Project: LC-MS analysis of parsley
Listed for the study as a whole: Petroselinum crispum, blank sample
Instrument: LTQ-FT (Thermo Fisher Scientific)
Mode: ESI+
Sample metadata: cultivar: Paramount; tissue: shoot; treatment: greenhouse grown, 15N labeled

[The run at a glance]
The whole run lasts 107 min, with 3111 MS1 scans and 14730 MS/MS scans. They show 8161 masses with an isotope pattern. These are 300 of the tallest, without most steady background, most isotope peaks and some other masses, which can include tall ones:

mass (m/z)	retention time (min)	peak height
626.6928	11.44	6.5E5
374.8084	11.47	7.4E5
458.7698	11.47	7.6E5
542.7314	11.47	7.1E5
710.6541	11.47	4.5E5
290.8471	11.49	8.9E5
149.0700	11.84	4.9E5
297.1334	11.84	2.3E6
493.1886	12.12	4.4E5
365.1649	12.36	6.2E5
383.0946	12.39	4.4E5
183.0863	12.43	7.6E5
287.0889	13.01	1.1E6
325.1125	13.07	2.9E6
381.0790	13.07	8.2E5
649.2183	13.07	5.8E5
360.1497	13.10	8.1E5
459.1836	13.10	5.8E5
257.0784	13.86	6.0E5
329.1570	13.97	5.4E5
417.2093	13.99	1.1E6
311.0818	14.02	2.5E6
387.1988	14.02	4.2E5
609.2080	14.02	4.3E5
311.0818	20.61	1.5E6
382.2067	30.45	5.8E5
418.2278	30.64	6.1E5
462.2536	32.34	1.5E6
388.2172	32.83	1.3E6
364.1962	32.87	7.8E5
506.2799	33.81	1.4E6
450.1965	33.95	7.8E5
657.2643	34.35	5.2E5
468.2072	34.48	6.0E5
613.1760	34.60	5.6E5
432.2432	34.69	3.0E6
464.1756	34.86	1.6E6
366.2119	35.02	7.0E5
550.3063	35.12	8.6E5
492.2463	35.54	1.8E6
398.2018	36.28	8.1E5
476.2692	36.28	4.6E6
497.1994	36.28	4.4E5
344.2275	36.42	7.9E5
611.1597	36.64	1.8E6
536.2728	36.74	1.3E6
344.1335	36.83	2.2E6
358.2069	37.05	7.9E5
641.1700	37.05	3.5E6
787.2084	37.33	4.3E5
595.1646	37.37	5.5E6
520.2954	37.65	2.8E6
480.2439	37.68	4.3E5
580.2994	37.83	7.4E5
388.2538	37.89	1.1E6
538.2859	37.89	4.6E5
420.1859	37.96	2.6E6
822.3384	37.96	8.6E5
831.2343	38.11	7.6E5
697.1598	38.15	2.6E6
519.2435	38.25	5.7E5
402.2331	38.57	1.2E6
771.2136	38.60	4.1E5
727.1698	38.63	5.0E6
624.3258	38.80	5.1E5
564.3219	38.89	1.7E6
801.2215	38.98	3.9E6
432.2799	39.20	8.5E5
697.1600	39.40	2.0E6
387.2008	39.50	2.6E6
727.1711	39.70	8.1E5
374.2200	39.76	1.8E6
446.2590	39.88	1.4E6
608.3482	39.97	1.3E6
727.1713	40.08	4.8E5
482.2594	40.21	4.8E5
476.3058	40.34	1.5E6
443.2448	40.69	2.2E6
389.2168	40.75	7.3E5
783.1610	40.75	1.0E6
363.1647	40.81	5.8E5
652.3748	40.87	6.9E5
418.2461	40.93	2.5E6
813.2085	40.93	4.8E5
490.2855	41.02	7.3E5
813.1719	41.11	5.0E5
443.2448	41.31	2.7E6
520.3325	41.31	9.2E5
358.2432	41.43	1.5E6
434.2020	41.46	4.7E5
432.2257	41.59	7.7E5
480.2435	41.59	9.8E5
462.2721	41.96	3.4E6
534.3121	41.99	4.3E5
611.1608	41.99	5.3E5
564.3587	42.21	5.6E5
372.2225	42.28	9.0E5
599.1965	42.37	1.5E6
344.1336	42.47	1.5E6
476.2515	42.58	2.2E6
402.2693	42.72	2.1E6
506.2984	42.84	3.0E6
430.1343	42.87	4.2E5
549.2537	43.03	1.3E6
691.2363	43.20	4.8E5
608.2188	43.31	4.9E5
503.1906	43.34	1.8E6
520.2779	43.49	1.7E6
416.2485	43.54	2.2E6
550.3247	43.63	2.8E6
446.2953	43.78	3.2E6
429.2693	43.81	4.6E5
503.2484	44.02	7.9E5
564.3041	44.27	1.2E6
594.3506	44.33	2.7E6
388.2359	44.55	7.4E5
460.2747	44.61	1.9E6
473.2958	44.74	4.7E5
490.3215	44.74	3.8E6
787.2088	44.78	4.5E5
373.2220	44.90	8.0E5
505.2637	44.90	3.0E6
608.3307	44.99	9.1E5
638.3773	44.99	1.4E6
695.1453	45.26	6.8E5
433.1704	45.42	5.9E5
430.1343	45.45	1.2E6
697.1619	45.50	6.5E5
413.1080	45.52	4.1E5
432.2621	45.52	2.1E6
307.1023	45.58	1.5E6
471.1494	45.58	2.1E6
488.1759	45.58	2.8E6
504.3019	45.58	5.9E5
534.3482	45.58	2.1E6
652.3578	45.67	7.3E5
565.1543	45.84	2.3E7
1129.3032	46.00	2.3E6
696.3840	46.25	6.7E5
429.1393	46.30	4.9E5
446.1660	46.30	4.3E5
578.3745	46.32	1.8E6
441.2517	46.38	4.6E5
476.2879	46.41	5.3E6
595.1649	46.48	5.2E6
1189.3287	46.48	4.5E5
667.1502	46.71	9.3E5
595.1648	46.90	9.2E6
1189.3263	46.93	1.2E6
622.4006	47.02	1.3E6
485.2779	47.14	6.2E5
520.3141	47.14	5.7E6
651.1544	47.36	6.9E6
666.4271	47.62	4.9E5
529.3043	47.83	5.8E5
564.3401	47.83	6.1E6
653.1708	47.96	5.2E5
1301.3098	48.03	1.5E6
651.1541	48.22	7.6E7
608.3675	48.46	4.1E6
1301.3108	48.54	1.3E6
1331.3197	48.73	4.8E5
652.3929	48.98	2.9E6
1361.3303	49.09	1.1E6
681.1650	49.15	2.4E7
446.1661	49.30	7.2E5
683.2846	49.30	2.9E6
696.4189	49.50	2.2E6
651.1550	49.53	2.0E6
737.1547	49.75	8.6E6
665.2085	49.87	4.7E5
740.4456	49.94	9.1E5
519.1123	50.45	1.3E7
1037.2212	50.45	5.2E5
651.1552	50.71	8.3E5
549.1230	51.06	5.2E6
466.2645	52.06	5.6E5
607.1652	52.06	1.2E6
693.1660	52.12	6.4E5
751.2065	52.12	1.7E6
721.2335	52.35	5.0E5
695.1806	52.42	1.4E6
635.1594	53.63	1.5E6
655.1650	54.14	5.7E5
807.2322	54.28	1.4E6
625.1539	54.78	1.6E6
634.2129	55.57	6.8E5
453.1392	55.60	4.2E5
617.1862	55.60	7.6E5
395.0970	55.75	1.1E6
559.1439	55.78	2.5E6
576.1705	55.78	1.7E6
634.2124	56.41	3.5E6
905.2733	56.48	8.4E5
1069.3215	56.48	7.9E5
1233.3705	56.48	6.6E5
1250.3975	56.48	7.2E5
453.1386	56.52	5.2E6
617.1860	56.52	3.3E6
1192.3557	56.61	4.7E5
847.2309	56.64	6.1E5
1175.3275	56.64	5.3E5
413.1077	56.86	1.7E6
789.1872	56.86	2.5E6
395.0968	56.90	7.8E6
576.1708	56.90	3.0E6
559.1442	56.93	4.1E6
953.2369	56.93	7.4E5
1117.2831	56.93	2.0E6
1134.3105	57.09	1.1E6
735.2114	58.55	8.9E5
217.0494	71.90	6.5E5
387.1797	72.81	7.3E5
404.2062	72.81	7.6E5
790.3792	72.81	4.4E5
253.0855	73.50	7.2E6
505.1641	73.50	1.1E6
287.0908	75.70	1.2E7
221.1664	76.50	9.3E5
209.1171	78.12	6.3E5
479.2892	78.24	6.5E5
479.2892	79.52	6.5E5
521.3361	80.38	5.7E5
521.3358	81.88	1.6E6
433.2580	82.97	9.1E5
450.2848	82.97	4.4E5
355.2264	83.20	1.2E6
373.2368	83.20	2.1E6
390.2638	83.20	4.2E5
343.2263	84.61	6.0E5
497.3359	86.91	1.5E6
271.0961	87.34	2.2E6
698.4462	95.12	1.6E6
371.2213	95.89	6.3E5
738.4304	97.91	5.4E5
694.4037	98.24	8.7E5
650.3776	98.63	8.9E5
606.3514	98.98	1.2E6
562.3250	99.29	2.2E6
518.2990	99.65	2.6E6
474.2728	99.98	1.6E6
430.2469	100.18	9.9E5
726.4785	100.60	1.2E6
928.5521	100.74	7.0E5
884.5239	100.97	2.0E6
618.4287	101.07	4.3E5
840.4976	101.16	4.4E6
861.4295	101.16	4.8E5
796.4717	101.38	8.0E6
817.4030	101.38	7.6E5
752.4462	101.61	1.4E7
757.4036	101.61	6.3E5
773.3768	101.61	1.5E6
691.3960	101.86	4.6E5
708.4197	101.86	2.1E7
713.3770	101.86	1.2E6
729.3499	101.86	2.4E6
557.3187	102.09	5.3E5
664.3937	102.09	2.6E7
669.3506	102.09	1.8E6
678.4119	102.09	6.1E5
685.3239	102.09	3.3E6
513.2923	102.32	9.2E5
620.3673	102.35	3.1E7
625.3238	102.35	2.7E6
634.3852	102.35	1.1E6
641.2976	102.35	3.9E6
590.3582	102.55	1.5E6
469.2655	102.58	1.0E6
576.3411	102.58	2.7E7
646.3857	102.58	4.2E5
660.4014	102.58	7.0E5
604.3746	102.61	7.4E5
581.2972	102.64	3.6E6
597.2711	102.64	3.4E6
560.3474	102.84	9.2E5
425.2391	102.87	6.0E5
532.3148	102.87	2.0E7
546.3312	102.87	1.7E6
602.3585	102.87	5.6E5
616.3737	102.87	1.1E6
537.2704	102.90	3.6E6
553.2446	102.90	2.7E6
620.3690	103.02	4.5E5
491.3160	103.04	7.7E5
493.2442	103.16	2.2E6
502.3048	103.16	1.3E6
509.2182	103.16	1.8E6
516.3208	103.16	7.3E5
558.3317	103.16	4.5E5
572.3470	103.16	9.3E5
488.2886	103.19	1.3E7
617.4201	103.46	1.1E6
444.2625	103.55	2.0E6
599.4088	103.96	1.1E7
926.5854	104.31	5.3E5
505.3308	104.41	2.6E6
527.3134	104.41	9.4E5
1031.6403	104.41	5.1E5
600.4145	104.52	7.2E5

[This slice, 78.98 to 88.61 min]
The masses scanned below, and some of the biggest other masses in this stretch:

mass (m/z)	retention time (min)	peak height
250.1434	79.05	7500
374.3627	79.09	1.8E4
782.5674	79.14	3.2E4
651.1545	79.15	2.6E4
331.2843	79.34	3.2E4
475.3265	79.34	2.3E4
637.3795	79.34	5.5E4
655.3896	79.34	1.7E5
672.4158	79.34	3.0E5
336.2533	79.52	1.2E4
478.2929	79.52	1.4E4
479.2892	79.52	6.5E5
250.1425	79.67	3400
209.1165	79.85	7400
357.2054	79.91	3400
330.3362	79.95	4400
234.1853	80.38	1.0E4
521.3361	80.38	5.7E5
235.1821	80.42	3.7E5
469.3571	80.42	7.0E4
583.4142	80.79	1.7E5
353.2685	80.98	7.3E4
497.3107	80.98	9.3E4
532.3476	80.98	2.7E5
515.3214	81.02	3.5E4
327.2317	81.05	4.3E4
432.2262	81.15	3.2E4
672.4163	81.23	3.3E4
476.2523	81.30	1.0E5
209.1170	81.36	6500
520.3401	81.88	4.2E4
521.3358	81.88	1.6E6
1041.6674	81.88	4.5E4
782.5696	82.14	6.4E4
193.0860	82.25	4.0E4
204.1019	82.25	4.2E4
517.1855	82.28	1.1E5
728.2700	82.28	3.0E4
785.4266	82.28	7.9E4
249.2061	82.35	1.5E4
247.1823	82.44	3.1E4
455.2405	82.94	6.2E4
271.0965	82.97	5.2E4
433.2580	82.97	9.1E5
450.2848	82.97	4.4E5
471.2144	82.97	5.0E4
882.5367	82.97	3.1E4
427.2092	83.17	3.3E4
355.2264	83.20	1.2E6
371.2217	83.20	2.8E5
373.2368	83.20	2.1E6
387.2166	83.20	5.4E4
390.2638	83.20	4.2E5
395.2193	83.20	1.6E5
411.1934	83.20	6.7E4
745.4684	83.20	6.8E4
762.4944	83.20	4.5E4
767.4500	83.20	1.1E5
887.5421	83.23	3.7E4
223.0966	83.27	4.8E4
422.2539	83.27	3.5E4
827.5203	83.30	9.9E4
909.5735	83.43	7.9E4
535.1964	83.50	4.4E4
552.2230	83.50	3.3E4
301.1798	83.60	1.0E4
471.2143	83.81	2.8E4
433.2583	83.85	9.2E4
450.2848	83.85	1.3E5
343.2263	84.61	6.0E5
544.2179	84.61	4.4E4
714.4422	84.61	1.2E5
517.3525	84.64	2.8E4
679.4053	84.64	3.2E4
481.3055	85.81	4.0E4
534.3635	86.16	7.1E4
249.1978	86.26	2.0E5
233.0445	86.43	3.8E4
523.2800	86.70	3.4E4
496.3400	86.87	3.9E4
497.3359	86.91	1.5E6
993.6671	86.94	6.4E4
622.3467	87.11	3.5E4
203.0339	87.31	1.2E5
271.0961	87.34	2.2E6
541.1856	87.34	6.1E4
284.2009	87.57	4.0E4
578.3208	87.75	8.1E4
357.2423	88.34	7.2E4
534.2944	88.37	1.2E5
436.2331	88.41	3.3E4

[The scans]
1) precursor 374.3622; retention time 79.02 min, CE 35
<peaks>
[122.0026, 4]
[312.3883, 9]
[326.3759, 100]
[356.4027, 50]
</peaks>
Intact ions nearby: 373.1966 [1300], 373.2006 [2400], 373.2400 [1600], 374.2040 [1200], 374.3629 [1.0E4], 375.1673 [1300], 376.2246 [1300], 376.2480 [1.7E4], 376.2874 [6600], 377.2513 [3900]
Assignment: Tentative composition C22H48NO3+. This scan alone may not settle the call.

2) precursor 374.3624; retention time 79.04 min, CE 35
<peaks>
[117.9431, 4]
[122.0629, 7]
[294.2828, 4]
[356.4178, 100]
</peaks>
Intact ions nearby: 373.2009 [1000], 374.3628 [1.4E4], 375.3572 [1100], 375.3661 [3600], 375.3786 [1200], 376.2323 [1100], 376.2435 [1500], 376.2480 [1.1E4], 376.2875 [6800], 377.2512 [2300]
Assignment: Tentative composition C22H48NO3+. This scan alone may not settle the call. Much of the strong signal is not assigned to this ion.

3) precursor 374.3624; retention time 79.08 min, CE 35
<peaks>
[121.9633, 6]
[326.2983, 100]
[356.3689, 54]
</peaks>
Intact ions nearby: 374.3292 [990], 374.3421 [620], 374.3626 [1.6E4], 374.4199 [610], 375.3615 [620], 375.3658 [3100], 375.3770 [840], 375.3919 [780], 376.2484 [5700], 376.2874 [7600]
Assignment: Tentative composition C22H48NO3+. This scan alone may not settle the call. Much of the strong signal is not assigned to this ion.

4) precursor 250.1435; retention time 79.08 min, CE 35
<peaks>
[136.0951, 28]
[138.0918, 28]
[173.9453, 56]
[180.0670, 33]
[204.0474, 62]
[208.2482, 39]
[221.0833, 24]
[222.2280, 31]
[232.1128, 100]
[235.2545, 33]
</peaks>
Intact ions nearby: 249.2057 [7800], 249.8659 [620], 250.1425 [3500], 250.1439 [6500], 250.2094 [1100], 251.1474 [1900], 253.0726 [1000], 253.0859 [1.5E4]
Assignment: Tentative composition C14H20NO3+. Much of the strong signal is not assigned to this ion.

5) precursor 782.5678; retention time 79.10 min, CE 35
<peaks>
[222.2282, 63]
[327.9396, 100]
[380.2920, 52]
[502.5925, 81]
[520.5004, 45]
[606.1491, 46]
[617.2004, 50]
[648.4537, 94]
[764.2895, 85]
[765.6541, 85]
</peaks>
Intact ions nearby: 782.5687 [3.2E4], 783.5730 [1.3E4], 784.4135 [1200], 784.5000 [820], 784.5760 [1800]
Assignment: Tentative composition C44H81NO8P+. This scan alone may not settle the call. Much of the strong signal is not assigned to this ion.

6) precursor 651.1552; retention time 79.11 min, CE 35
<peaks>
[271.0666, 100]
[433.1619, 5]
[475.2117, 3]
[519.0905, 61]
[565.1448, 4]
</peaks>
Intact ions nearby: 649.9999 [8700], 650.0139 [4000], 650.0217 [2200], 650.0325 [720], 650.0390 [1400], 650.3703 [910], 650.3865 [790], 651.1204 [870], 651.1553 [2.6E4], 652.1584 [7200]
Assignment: Tentative composition C29H31O17+. Confidence 0.52.
Structure candidates for C29H30O17 [M+H]+, most likely first: Malonylapiin, O=C(O)CC(=O)OCC1OC(Oc2cc(O)c3c(=O)cc(-c4ccc(O)cc4)oc3c2)C(OC2OCC(O)(CO)C2O)C(O)C1O: 0.10; not listed: 0.90
Assigned peaks: 271.0666 = C8H15O10+; 519.0905 = C27H19O11+

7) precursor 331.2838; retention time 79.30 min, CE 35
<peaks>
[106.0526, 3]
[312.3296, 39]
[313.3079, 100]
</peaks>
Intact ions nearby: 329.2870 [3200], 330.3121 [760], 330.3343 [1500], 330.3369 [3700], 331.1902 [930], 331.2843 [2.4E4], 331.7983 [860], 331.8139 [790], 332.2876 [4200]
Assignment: Tentative composition C19H39O4+. This scan alone may not settle the call. Much of the strong signal is not assigned to this ion.

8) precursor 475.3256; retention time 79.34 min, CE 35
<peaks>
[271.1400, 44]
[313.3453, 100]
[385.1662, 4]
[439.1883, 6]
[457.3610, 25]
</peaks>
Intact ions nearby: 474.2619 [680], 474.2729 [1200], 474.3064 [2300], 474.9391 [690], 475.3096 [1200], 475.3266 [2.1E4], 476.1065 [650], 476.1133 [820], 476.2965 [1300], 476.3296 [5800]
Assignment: Ranked ion formulas (unconfirmed): C25H47O8+ 0.60. The first would be C25H46O8 as [M+H]+. Assuming C25H47O8+: assigned ions: 313.3453 C21H45O+, 271.1400 C10H23O8+. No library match.

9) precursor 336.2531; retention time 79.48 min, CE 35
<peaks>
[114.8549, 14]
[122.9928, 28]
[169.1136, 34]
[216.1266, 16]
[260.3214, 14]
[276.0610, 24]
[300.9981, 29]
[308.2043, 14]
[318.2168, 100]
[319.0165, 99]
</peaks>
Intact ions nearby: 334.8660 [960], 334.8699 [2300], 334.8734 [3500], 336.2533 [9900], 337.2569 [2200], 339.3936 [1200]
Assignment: Tentative composition C20H34NO3+. Much of the strong signal is not assigned to this ion.

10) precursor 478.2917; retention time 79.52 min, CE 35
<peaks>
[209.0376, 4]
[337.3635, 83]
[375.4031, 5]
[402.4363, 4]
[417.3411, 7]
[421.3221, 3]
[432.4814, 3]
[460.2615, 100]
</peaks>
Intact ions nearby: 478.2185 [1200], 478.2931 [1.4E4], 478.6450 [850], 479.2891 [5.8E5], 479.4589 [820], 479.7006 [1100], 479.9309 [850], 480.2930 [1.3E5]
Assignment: Tentative composition C23H45NO7P+. This scan alone may not settle the call.

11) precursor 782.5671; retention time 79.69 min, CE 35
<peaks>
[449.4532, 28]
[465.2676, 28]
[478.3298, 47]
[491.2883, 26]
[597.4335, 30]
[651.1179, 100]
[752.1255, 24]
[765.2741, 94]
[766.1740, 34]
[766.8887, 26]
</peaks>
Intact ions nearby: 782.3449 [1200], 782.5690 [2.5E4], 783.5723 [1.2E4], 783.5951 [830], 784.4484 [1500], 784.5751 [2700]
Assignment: Tentative composition C44H81NO8P+. This scan alone may not settle the call. Much of the strong signal is not assigned to this ion.

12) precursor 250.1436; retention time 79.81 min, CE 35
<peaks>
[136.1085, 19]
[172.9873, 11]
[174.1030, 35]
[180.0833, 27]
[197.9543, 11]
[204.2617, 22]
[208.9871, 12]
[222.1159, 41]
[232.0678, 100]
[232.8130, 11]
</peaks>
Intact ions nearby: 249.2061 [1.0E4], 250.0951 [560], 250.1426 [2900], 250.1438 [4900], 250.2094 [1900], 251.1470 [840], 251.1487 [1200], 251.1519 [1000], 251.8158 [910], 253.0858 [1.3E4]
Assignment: Tentative composition C14H20NO3+. Much of the strong signal is not assigned to this ion. The spectrum may be mixed.

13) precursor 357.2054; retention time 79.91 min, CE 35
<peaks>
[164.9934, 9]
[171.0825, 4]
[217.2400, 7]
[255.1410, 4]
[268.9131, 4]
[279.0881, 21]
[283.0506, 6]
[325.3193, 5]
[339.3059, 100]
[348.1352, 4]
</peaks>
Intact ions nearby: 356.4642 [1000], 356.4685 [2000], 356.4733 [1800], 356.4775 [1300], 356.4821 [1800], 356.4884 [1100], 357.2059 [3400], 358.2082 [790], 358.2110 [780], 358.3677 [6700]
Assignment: Tentative composition C22H29O4+. This ion alone may not settle the call. Much of the strong signal is not assigned to this ion. The spectrum may be mixed.

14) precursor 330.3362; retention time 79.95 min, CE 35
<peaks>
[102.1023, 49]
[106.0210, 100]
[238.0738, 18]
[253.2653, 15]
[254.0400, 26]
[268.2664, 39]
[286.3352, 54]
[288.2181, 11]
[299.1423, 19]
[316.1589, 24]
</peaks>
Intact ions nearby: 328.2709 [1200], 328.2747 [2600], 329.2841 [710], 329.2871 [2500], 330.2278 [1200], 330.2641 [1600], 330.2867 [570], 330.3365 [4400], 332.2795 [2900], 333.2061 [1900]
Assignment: Tentative composition C20H44NO2+. Much of the strong signal is not assigned to this ion.

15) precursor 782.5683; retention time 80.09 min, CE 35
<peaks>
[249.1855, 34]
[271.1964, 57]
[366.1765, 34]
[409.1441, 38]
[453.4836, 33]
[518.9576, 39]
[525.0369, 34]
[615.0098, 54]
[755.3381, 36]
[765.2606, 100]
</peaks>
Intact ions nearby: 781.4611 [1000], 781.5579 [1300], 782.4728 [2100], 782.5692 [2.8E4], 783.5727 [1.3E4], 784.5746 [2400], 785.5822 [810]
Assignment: Tentative composition C44H81NO8P+. Much of the strong signal is not assigned to this ion.

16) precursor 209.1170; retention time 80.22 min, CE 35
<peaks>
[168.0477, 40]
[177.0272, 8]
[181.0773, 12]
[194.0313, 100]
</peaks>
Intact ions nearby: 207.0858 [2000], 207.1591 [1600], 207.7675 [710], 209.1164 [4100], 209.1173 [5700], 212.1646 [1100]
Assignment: Tentative composition C12H17O3+. Much of the strong signal is not assigned to this ion.

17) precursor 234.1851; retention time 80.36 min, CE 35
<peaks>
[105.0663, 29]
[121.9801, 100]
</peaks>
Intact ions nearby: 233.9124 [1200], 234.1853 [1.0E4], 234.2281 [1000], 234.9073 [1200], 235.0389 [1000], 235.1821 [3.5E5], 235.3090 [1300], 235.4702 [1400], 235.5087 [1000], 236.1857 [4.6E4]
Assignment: Tentative composition C15H24NO+. This scan alone may not settle the call. Much of the strong signal is not assigned to this ion.

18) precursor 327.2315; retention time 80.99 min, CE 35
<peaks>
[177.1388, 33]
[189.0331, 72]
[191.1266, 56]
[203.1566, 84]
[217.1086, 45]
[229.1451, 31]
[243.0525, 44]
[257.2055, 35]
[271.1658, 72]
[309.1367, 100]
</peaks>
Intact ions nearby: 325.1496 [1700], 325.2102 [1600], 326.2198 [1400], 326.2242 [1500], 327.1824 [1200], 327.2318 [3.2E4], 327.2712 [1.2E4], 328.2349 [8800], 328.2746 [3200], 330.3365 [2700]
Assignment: Tentative composition C22H31O2+. This scan alone may not settle the call. Much of the strong signal is not assigned to this ion.

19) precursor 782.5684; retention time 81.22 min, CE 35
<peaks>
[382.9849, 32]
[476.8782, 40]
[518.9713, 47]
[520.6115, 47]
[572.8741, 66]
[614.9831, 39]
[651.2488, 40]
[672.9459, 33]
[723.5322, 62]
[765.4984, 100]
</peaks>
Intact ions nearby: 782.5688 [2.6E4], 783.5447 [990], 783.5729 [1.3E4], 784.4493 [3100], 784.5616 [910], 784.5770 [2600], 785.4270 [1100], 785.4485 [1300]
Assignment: Tentative composition C44H81NO8P+. Much of the strong signal is not assigned to this ion.

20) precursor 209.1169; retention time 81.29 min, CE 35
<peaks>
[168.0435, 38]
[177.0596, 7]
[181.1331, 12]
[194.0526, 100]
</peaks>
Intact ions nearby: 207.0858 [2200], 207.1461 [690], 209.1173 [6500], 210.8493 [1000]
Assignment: Tentative composition C12H17O3+. Much of the strong signal is not assigned to this ion.

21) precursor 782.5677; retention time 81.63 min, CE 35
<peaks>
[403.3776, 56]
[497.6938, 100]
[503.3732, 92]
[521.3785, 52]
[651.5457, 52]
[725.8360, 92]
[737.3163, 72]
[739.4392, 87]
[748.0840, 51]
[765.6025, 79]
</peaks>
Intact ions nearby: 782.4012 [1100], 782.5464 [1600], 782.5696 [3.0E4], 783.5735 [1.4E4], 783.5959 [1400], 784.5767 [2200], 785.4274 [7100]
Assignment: Tentative composition C44H81NO8P+. This scan alone may not settle the call. Much of the strong signal is not assigned to this ion.

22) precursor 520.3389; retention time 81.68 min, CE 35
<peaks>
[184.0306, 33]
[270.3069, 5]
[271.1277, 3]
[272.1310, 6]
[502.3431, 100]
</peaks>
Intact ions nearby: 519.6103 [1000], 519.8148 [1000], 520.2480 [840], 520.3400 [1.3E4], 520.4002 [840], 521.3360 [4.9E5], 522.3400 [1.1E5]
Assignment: Tentative composition C26H51NO7P+. This scan alone may not settle the call. Much of the strong signal is not assigned to this ion.

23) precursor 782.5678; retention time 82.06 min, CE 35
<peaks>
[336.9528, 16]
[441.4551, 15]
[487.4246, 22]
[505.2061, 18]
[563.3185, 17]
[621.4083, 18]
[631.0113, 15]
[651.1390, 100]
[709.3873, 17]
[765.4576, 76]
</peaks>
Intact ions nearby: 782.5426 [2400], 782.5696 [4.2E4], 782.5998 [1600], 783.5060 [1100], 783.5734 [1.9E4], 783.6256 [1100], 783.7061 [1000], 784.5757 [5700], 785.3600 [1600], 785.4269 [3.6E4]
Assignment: Tentative composition C44H81NO8P+. Much of the strong signal is not assigned to this ion.

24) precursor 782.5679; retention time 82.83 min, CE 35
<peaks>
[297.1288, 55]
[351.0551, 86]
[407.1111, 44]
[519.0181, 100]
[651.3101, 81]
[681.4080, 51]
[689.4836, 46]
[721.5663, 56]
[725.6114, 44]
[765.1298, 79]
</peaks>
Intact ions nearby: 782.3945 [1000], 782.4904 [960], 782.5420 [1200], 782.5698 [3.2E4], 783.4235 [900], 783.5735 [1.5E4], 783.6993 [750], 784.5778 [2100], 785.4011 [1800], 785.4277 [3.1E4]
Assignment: Tentative composition C44H81NO8P+. This scan alone may not settle the call. Much of the strong signal is not assigned to this ion.

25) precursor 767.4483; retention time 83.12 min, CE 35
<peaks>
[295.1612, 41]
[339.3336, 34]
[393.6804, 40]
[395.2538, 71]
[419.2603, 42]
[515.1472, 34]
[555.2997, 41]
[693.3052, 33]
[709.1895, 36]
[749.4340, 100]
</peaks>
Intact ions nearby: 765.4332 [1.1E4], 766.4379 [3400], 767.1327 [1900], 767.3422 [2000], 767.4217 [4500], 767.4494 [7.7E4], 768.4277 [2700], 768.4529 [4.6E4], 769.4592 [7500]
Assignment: No formula scored well. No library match.

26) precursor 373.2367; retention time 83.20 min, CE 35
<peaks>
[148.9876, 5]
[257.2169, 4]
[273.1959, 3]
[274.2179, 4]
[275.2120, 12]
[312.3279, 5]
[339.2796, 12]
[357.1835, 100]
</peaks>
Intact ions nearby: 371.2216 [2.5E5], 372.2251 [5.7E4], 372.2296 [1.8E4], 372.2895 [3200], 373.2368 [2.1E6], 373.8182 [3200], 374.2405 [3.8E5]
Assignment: Tentative composition C23H33O4+. This scan alone may not settle the call. Much of the strong signal is not assigned to this ion.

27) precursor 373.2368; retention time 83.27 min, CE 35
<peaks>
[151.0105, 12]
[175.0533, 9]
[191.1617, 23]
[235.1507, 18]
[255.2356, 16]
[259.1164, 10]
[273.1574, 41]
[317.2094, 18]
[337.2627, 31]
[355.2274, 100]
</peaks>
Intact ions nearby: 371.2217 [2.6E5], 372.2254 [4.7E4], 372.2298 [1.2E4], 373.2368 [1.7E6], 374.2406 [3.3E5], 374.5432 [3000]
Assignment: Tentative composition C23H33O4+. Much of the strong signal is not assigned to this ion.

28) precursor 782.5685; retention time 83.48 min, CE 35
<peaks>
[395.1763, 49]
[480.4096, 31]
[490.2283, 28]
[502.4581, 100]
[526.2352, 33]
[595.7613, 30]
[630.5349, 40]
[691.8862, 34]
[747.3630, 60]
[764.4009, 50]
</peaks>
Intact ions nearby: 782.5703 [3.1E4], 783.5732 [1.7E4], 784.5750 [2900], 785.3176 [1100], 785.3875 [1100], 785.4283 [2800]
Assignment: Tentative composition C44H81NO8P+. Much of the strong signal is not assigned to this ion.

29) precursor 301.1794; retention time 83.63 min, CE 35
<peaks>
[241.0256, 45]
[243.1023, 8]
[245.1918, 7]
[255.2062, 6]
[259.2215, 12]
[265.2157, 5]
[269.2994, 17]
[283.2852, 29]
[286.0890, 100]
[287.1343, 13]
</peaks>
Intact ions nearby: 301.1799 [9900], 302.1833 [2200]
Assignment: Tentative composition C19H25O3+. Much of the strong signal is not assigned to this ion.

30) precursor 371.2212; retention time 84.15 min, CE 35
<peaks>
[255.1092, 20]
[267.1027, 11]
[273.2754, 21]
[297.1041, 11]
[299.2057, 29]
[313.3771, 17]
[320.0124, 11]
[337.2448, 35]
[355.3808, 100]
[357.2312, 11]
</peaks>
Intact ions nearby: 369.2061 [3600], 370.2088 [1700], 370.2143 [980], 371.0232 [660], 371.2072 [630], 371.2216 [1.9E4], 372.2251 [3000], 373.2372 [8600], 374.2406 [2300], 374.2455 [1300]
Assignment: Tentative composition C23H31O4+. This scan alone may not settle the call. Much of the strong signal is not assigned to this ion.

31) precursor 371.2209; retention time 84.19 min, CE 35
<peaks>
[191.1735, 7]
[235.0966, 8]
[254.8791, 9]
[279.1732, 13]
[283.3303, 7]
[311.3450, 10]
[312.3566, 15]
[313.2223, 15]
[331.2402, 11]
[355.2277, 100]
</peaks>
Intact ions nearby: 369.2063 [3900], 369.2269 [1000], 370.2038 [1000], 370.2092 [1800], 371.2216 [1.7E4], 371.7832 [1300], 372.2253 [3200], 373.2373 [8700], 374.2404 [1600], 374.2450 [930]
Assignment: Tentative composition C23H31O4+.

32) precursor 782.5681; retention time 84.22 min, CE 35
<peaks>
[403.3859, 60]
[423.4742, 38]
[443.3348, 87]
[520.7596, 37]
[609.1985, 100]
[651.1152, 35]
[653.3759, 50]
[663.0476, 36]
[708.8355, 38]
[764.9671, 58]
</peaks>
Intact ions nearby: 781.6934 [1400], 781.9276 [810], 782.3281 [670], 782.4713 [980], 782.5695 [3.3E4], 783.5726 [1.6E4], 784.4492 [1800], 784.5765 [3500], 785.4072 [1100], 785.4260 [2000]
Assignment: Tentative composition C44H81NO8P+. This scan alone may not settle the call. Much of the strong signal is not assigned to this ion.

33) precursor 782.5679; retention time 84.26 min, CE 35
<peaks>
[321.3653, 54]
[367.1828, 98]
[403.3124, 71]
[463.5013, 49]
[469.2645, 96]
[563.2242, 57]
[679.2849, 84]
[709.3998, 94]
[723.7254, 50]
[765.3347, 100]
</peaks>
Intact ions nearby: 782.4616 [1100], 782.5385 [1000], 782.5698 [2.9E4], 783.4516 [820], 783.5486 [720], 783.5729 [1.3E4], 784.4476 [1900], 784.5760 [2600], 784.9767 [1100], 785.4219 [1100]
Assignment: Tentative composition C44H81NO8P+. This scan alone may not settle the call. Much of the strong signal is not assigned to this ion.

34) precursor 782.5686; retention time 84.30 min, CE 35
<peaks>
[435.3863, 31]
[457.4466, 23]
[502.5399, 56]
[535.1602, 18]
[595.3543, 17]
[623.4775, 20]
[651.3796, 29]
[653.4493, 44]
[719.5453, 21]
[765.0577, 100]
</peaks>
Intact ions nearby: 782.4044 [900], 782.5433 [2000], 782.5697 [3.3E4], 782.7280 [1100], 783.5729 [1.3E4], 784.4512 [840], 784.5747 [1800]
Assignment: Tentative composition C44H81NO8P+. Much of the strong signal is not assigned to this ion.

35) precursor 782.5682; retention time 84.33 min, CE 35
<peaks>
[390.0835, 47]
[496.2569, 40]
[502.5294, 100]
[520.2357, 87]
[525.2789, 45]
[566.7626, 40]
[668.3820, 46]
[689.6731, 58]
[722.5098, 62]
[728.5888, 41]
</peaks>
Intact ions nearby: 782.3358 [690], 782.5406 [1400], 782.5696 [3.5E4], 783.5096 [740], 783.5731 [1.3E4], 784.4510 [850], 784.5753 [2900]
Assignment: Tentative composition C44H81NO8P+. Much of the strong signal is not assigned to this ion.

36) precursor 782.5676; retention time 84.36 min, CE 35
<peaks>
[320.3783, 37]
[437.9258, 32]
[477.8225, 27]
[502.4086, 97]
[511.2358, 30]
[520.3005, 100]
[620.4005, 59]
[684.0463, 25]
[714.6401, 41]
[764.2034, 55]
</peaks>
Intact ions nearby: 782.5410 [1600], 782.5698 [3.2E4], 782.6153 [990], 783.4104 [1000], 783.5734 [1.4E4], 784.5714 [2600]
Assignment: Ion formula C44H81NO8P+; adduct and structure open. This scan alone may not settle the call. Much of the strong signal is not assigned to this ion.

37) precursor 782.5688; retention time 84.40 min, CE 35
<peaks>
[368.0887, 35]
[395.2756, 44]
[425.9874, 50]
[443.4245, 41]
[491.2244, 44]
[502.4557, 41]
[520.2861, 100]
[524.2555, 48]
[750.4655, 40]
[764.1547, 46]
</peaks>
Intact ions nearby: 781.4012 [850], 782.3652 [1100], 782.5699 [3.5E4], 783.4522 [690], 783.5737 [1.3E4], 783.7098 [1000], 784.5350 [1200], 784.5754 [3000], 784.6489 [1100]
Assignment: Tentative composition C44H81NO8P+. Much of the strong signal is not assigned to this ion.

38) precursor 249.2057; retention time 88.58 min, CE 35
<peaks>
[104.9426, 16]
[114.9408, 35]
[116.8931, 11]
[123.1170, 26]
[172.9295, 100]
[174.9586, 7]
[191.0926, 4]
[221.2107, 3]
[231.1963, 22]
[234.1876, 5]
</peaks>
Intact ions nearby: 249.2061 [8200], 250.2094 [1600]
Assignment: Mass differences fit H2O to 231.1963. No formula scored well. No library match.

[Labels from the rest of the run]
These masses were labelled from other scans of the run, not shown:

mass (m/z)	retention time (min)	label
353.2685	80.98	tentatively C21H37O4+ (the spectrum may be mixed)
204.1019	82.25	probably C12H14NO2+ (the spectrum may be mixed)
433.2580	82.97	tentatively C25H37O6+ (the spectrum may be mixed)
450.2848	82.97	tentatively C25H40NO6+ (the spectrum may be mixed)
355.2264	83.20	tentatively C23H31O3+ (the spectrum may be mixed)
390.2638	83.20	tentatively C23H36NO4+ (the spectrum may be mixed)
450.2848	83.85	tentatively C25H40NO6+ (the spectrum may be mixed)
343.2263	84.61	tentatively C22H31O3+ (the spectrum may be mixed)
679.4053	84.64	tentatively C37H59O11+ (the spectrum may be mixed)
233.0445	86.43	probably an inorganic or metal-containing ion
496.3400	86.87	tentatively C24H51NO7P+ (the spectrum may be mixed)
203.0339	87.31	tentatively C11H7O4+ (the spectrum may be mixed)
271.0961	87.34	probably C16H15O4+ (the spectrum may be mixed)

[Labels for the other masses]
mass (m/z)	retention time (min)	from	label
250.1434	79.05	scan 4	tentatively C14H20NO3+ (the spectrum may be mixed)
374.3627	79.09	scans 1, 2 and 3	tentatively C22H48NO3+
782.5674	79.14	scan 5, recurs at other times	tentatively C44H81NO8P+ (the spectrum may be mixed) (perhaps background, or a peak's tail)
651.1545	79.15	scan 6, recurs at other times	tentatively C29H31O17+ (perhaps background, or a peak's tail)
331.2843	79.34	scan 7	tentatively C19H39O4+ (the spectrum may be mixed)
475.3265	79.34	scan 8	unknown
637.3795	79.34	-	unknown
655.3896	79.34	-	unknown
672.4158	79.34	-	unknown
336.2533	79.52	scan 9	tentatively C20H34NO3+ (the spectrum may be mixed)
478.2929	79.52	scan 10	tentatively C23H45NO7P+
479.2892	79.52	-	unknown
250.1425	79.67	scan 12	tentatively C14H20NO3+ (the spectrum may be mixed)
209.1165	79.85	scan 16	tentatively C12H17O3+ (the spectrum may be mixed)
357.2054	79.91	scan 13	tentatively C22H29O4+ (the spectrum may be mixed)
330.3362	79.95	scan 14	tentatively C20H44NO2+ (the spectrum may be mixed)
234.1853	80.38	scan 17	tentatively C15H24NO+ (the spectrum may be mixed)
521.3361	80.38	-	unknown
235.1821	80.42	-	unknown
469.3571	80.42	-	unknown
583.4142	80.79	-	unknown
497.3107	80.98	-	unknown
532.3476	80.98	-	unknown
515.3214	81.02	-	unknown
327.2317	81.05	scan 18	tentatively C22H31O2+ (the spectrum may be mixed)
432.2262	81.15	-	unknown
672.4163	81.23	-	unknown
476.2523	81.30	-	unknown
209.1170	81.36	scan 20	tentatively C12H17O3+ (the spectrum may be mixed)
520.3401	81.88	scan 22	tentatively C26H51NO7P+ (the spectrum may be mixed)
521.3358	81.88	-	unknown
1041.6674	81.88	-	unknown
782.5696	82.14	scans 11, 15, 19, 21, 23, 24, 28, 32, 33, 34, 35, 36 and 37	tentatively C44H81NO8P+ (the spectrum may be mixed)
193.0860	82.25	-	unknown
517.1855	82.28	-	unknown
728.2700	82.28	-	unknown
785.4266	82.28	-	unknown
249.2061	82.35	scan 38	unknown
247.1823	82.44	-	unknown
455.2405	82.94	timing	probably [M+Na]+ of the molecule that gives 433.2580 (tentatively C25H36O6)
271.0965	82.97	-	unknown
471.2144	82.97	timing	probably [M+K]+ of the molecule that gives 433.2580 (tentatively C25H36O6)
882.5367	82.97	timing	probably [2M+NH4]+ of the molecule that gives 433.2580 (tentatively C25H36O6)
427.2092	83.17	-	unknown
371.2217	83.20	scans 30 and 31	tentatively C23H31O4+ (the spectrum may be mixed)
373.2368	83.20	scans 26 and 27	tentatively C23H33O4+ (the spectrum may be mixed), which with 395.2193, 411.1934, 745.4684 and 762.4944 fits [M+H]+ of C23H32O4
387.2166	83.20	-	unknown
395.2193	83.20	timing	probably [M+Na]+ of the molecule that gives 373.2368 (tentatively C23H32O4)
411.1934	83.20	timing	probably [M+K]+ of the molecule that gives 373.2368 (tentatively C23H32O4)
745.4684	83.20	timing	probably [2M+H]+ of the molecule that gives 373.2368 (tentatively C23H32O4)
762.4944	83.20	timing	probably [2M+NH4]+ of the molecule that gives 373.2368 (tentatively C23H32O4)
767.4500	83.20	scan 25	unknown
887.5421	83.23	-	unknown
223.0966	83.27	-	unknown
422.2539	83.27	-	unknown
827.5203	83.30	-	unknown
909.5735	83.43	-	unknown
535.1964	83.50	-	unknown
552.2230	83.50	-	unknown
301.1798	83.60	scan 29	tentatively C19H25O3+ (the spectrum may be mixed)
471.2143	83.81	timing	probably [M+K]+ of the molecule that gives 450.2848 (tentatively C25H36O6)
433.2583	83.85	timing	probably [M+H]+ of the molecule that gives 450.2848 (tentatively C25H36O6)
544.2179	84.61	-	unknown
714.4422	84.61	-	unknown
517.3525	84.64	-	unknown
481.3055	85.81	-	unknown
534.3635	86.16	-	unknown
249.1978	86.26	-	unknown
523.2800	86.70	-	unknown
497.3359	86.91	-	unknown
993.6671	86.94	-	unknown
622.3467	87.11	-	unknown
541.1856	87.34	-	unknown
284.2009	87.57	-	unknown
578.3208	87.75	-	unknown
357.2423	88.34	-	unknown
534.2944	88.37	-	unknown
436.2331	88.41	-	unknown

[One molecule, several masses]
- At 82.97 min, 4 masses probably come from one molecule, C25H36O6: 433.2580 [M+H]+, 455.2405 [M+Na]+, 471.2144 [M+K]+ and 882.5367 [2M+NH4]+.
- At 83.20 min, 5 masses probably come from one molecule, C23H32O4: 373.2368 [M+H]+, 395.2193 [M+Na]+, 411.1934 [M+K]+, 745.4684 [2M+H]+ and 762.4944 [2M+NH4]+.
- At 83.85 min, 3 masses probably come from one molecule, C25H36O6: 450.2848 [M+NH4]+, 433.2583 [M+H]+ and 471.2143 [M+K]+.